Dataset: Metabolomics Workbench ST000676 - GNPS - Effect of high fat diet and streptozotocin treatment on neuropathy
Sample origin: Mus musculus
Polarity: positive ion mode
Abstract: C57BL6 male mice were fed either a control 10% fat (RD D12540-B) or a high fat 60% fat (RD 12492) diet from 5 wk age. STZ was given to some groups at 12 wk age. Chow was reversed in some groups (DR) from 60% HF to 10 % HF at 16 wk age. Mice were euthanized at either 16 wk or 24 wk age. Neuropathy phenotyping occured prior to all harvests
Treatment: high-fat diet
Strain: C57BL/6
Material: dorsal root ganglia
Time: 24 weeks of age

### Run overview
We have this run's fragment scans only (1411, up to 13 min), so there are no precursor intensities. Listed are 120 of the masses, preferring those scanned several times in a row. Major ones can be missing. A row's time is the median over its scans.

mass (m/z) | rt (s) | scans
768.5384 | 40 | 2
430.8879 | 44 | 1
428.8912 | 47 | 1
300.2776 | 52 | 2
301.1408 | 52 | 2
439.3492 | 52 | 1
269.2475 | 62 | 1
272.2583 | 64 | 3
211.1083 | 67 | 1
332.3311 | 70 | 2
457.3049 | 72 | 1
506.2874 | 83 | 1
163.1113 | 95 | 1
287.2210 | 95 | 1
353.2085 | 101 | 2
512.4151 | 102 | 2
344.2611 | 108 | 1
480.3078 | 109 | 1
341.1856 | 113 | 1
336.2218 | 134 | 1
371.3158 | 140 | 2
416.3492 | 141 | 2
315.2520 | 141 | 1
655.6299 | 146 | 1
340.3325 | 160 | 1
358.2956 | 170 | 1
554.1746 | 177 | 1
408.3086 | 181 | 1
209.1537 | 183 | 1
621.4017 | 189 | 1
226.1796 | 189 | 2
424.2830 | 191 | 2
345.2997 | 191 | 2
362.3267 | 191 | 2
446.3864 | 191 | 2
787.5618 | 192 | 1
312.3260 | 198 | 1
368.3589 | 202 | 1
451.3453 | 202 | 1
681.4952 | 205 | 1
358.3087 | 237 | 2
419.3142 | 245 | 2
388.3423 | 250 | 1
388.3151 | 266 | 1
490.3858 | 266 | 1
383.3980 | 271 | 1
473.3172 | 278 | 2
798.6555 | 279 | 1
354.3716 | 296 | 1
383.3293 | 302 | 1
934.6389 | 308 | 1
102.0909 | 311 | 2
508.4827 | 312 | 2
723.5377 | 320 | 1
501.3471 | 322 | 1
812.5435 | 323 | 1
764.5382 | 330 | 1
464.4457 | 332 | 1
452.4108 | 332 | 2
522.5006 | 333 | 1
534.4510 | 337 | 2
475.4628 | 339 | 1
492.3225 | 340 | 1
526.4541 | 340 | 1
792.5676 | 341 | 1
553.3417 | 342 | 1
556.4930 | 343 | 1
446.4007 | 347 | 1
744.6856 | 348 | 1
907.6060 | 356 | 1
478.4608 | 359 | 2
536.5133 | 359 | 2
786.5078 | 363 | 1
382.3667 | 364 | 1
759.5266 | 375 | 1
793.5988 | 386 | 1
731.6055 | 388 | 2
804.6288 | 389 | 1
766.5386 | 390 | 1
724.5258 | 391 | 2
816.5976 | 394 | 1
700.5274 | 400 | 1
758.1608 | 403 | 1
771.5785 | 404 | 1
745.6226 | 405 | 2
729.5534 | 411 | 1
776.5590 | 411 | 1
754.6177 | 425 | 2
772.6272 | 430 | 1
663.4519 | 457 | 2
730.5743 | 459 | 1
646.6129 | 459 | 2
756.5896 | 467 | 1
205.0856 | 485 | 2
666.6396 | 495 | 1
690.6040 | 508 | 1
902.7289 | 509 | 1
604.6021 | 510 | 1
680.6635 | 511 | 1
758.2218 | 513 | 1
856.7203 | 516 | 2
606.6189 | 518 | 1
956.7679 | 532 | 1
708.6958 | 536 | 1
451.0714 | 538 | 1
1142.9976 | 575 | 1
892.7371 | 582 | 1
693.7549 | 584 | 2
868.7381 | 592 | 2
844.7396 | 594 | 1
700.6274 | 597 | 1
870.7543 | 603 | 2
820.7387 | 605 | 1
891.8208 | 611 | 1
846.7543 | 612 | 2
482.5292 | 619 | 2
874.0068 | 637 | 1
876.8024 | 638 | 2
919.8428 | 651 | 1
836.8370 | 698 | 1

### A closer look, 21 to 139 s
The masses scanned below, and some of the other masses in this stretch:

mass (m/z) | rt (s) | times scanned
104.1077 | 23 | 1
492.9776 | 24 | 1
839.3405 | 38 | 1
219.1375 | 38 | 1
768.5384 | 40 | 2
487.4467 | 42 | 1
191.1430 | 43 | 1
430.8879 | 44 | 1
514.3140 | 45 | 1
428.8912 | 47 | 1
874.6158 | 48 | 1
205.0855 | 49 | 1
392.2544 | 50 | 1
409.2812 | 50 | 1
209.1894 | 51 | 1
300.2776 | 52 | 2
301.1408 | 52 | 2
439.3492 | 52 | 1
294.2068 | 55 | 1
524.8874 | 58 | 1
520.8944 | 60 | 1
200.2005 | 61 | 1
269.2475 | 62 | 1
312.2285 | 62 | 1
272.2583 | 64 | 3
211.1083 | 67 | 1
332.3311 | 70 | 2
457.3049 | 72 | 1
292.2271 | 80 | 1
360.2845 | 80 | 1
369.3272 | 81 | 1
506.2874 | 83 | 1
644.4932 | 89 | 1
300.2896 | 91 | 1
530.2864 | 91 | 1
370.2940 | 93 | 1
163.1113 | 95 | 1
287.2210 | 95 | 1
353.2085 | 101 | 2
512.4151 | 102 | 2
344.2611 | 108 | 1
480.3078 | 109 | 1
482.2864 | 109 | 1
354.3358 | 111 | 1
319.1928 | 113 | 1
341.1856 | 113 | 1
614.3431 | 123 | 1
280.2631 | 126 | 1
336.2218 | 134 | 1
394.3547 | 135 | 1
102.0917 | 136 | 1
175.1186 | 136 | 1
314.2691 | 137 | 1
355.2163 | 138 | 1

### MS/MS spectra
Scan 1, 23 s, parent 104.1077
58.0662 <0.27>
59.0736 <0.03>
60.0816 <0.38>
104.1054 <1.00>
Best structure, with high confidence: Choline, C[N+](C)(C)CCO (C5H14NO, [M]+). Class: Organonitrogen compounds.
Peaks: 58.0662 C3H8N+ dimethyliminium; 60.0816 C3H10N+ protonated trimethylamine
Structure candidates for C5H14NO [M]+, most likely first: Choline, C[N+](C)(C)CCO: 93%; other: 7%

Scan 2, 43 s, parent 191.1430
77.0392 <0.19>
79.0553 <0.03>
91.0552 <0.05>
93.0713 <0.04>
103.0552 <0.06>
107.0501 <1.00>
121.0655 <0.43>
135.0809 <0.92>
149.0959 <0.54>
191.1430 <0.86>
Ion formula C13H19O+; adduct and structure open.
Peaks: 77.0392 C6H5+ (loss of C7H14O); 91.0552 C7H7+ (loss of C6H12O); 103.0552 C8H7+ (loss of C5H12O); 107.0501 C7H7O+ (loss of C6H12); 121.0655 C8H9O+ (loss of C5H10); 135.0809 C9H11O+ (loss of C4H8); 149.0959 C10H13O+ (loss of C3H6); 191.1430 precursor

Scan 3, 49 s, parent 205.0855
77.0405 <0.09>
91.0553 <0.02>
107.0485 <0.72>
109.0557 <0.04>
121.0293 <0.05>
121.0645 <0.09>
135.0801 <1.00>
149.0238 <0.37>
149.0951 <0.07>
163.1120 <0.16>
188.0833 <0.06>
Ion formula C12H13O3+; adduct and structure open.
Peaks: 107.0485 C7H7O+ (loss of C5H6O2); 121.0293 C7H5O2+ (loss of C5H8O); 121.0645 C8H9O+ (loss of C4H4O2); 135.0801 C9H11O+ (loss of C3H2O2); 149.0238 C8H5O3+ (loss of C4H8); 149.0951 C10H13O+ (loss of C2O2)

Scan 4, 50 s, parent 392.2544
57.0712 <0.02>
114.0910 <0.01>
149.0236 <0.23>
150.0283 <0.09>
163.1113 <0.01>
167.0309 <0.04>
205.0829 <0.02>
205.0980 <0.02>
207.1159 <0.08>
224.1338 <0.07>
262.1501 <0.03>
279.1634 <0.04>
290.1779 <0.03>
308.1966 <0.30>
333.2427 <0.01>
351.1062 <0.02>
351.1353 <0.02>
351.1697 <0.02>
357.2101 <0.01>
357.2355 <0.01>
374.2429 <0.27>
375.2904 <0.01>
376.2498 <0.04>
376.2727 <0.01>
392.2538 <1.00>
Ion C21H34N3O4+, likely [M+H]+ of C21H33N3O4; structure open. Class: Benzene and substituted derivatives.
Peaks: 149.0236 C8H5O3+; 205.0980 C11H13N2O2+ (loss of C10H21NO2); 207.1159 C16H15+; 279.1634 C19H21NO+•; 308.1966 C16H26N3O3+ (loss of C5H8O); 374.2429 C21H32N3O3+ (loss of H2O); 392.2538 precursor
Structure candidates for C21H33N3O4 [M+H]+, most likely first: CC(C)(C)C(=O)Nc1cc(NC(=O)C(C)(C)C)c(O)c(NC(=O)C(C)(C)C)c1 (in silico): 12%; other: 88%

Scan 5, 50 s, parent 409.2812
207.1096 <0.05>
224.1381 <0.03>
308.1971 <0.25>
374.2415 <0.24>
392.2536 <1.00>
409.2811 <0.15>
Comes out with scan 4, and the two masses fit one molecule, C21H33N3O4, as [M+H]+ there and [M+NH4]+ here. The ion is then C21H37N4O4+.
Peaks: 207.1096 C6H15N4O4+; 308.1971 C16H26N3O3+ (loss of C5H11NO); 374.2415 C21H32N3O3+ (loss of H2O + NH3); 392.2536 C21H34N3O4+ (loss of NH3); 409.2811 precursor

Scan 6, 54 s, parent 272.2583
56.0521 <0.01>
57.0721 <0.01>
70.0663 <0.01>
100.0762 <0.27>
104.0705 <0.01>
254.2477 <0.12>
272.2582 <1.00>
Ion formula C16H34NO2+; adduct and structure open.
Peaks: 100.0762 C5H10NO+ (loss of C11H24O); 254.2477 C16H32NO+ (loss of H2O); 272.2582 precursor

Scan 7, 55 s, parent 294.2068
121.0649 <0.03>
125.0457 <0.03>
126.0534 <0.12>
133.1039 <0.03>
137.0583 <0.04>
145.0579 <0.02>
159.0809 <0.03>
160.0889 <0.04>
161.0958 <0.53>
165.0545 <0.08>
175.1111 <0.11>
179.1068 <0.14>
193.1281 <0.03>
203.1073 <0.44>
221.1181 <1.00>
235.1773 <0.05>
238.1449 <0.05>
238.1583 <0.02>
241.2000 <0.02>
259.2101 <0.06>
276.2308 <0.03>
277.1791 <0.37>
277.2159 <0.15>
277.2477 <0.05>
Ion formula C17H28NO3+; adduct and structure open.
Peaks: 161.0958 C11H13O+ (loss of C6H15NO2); 165.0545 C9H9O3+ (loss of C8H19N); 175.1111 C12H15O+ (loss of C5H13NO2); 179.1068 C11H15O2+ (loss of C6H13NO); 221.1181 C13H17O3+ (loss of C4H11N); 238.1449 C13H20NO3+ (loss of C4H8); 277.1791 C17H25O3+ (loss of NH3)

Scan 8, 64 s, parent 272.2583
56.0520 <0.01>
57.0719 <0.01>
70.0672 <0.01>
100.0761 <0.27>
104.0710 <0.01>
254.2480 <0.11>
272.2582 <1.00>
Ion formula C16H34NO2+; adduct and structure open.
Peaks: 100.0761 C5H10NO+ (loss of C11H24O); 254.2480 C16H32NO+ (loss of H2O); 272.2582 precursor

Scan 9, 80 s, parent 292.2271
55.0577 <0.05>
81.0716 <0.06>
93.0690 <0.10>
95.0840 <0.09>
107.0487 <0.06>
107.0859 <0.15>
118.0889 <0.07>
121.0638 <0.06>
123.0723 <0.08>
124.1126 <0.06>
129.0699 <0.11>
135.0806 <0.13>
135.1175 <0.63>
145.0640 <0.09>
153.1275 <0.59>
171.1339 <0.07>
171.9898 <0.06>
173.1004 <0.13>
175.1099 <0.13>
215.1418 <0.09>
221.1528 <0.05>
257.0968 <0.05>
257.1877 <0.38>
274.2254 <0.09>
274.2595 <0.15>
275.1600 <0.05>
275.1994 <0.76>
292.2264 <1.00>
Ion formula C18H30NO2+; adduct and structure open.
Peaks: 93.0690 C7H9+ (loss of C11H21NO2); 107.0487 C7H7O+ (loss of C11H23NO); 107.0859 C8H11+ (loss of C10H19NO2); 121.0638 C8H9O+ (loss of C10H21NO); 124.1126 C8H14N+ (loss of C10H16O2); 129.0699 C10H9+; 135.0806 C9H11O+ (loss of C9H19NO); 135.1175 C10H15+ (loss of C8H15NO2); 145.0640 C10H9O+; 153.1275 C10H17O+ (loss of C8H13NO); 215.1418 C15H19O+; 221.1528 C14H21O2+ (loss of C4H9N); 275.1994 C18H27O2+ (loss of NH3); 292.2264 precursor

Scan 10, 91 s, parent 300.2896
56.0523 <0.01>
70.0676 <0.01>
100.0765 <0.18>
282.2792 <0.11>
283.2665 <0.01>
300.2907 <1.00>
Ion formula C18H38NO2+; adduct and structure open.
Peaks: 100.0765 C5H10NO+; 282.2792 C18H36NO+ (loss of H2O); 300.2907 precursor

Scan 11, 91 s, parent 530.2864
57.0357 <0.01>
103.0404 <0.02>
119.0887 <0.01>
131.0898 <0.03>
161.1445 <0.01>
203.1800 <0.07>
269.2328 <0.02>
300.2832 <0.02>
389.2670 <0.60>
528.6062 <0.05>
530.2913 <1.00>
Ion formula C26H45NO8P+; adduct and structure open. Class: Glycerophospholipids.
Peaks: 203.1800 C15H23+; 389.2670 C24H37O4+ (loss of C2H8NO4P); 530.2913 precursor

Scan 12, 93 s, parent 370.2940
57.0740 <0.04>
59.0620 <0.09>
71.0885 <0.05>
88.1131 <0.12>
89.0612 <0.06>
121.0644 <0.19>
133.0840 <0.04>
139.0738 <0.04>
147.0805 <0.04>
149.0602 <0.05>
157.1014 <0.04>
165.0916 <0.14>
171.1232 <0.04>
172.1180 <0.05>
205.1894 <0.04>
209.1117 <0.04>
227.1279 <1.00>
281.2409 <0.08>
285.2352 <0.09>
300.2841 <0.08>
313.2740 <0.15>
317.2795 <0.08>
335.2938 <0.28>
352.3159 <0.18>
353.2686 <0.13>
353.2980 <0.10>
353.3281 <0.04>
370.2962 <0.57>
Ion formula C21H40NO4+; adduct and structure open.
Peaks: 121.0644 C8H9O+; 147.0805 C10H11O+; 149.0602 C9H9O2+; 157.1014 C12H13+; 165.0916 C10H13O2+; 227.1279 C12H19O4+ (loss of C9H21N); 313.2740 C19H37O3+ (loss of C2H3NO); 353.2686 C21H37O4+ (loss of NH3); 370.2962 precursor
Structure candidates for C21H36O4 [M+NH4]+, most likely first: 2-[2-[2-(4-nonylphenoxy)ethoxy]ethoxy]ethanol, CCCCCCCCCc1ccc(OCCOCCOCCO)cc1: 8%; CCCCCCC(C)(C)c1ccc(OCCOCCOCCO)cc1: 7%; other: 85%

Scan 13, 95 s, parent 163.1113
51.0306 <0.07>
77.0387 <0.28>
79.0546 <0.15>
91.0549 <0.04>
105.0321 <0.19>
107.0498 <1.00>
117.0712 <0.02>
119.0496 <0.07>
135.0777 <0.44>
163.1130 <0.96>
Ion formula C11H15O+; adduct and structure open.
Peaks: 77.0387 C6H5+ (loss of C5H10O); 79.0546 C6H7+ (loss of C5H8O); 107.0498 C7H7O+ (loss of C4H8); 119.0496 C8H7O+ (loss of C3H8); 163.1130 precursor

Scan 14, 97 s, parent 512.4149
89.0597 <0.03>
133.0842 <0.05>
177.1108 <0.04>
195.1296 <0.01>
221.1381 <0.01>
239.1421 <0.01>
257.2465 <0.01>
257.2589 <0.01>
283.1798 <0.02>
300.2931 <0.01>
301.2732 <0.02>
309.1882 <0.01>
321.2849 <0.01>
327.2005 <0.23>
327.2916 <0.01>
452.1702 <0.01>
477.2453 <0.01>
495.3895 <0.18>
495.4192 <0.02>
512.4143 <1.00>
Ion C26H58NO8+, likely [M+NH4]+ of C26H54O8; structure open. Class: Organooxygen compounds.
Peaks: 89.0597 C4H9O2+; 177.1108 C8H17O4+; 257.2465 C16H33O2+; 327.2005 C14H31O8+ (loss of C12H27N); 495.3895 C26H55O8+ (loss of NH3); 512.4143 precursor
Structure candidates for C26H54O8 [M+NH4]+, most likely first: Dodecylheptaglycol, CCCCCCCCCCCCOCCOCCOCCOCCOCCOCCOCCO: 18%; CCCCCCCCCCC(C)OCCOCCOCCOCCOCCOCCOCCO (in silico): 7%; CCCCCCCC(CCCC)OCCOCCOCCOCCOCCOCCOCCO: 6%; other: 69%

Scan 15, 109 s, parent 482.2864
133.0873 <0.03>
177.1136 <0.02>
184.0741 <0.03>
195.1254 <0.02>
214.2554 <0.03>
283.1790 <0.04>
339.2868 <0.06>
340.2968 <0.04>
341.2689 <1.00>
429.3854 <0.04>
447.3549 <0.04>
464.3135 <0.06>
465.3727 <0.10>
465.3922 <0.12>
Ion formula C22H45NO8P+; adduct and structure open. Class: Glycerophospholipids.
Peaks: 339.2868 C21H39O3+ (loss of CH6NO5P); 341.2689 C20H37O4+ (loss of C2H8NO4P)

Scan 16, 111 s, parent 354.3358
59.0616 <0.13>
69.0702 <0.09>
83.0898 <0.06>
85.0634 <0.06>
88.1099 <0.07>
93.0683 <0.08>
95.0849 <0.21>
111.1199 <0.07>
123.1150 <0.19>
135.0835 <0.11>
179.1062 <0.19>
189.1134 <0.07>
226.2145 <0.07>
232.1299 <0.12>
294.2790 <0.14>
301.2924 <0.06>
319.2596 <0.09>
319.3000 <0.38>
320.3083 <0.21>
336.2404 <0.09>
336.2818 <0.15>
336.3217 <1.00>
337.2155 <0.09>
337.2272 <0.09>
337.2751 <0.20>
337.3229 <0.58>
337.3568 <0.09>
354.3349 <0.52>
Ion C22H44NO2+, likely [M+H]+ of C22H43NO2; structure open.

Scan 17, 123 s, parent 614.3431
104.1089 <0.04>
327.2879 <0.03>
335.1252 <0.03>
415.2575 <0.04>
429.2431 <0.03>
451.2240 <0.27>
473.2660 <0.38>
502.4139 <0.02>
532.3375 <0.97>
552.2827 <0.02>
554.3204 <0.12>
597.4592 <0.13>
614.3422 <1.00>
Neutral losses: C2H4O2 to 554.3204. Ranked ion formulas (unconfirmed): C31H53NO9P+ 0.21.

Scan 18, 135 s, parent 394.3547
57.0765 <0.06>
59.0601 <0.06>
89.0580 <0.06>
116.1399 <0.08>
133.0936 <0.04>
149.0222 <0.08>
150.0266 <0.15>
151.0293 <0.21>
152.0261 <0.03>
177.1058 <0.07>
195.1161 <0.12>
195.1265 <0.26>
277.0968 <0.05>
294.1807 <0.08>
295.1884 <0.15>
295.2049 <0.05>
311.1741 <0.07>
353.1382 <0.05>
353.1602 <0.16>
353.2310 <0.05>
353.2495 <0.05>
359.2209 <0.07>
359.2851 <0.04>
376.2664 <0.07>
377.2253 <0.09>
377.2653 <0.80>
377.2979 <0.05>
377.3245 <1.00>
Tentative composition C21H48NO5+. A better scan would help confirm this.

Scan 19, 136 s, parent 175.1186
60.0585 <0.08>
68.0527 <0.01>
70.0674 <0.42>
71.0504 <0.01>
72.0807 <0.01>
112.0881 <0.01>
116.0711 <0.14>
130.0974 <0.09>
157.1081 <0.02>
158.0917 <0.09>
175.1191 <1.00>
Putatively Arginine (C6H14N4O2, [M+H]+): N=C(N)NCCCC(N)C(=O)O. Class: Carboxylic acids and derivatives.
Peaks: 72.0807 C4H10N+ (loss of C2H5N3O2); 116.0711 C5H10NO2+ (piece *CCCC(N)C(=O)O); 130.0974 C5H12N3O+ (loss of CH3NO); 157.1081 C6H13N4O+ (loss of H2O); 158.0917 C6H12N3O2+ (loss of NH3); 175.1191 precursor

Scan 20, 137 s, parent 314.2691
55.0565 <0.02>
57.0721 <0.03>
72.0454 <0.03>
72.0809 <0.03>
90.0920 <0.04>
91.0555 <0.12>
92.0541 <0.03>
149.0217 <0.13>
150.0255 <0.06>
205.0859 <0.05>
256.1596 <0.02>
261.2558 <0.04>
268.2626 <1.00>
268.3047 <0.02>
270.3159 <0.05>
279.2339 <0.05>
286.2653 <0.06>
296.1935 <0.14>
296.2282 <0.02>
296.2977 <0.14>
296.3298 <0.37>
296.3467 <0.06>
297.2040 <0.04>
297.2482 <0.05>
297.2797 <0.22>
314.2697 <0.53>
Tentative composition C18H36NO3+. The call may need more than this one scan.

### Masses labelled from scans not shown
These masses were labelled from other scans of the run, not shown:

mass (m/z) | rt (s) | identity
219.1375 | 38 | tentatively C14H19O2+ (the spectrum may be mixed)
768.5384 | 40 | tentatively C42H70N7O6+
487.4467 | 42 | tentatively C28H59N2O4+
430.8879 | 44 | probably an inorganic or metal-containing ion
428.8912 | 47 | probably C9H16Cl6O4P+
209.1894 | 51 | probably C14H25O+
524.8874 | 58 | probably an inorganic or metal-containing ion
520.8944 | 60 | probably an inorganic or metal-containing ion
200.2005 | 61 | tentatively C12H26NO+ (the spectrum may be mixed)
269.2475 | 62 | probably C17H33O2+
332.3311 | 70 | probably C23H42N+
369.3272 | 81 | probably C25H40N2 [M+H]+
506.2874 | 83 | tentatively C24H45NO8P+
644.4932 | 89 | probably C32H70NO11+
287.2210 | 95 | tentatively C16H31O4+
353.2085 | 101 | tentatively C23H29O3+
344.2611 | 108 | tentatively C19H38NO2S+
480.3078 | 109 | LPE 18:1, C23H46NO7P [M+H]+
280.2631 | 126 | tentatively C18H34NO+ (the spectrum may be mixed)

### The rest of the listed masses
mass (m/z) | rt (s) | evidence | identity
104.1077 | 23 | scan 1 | Choline, C5H14NO [M]+
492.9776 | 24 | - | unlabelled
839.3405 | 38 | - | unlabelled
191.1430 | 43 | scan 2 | C13H19O+
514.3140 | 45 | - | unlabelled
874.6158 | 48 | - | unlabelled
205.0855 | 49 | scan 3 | C12H13O3+
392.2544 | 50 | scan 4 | probably C21H33N3O4 [M+H]+
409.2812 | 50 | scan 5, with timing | probably [M+NH4]+ of the molecule that gives 392.2544 (C21H33N3O4)
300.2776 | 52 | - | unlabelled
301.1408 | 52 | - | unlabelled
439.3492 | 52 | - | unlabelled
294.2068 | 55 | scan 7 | C17H28NO3+
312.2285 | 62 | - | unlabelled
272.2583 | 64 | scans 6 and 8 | C16H34NO2+
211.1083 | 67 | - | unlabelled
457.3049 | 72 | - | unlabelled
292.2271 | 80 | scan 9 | C18H30NO2+
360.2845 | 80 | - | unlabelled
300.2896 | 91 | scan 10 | C18H38NO2+
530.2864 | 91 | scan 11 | C26H45NO8P+
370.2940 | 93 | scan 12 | C21H40NO4+
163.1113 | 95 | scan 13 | C11H15O+
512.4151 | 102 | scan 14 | probably C26H54O8 [M+NH4]+
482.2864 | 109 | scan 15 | C22H45NO8P+
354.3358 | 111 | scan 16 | probably C22H43NO2 [M+H]+
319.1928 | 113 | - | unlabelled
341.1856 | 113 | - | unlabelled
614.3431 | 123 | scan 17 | unlabelled
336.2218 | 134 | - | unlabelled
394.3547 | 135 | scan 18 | tentatively C21H48NO5+
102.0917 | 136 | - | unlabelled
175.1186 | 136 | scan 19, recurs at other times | putatively Arginine, C6H14N4O2 [M+H]+ (perhaps background, or a peak's tail)
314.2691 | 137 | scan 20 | tentatively C18H36NO3+
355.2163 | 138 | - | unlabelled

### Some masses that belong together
- At 50 s, 2 masses probably come from one molecule, C21H33N3O4: 392.2544 [M+H]+ and 409.2812 [M+NH4]+.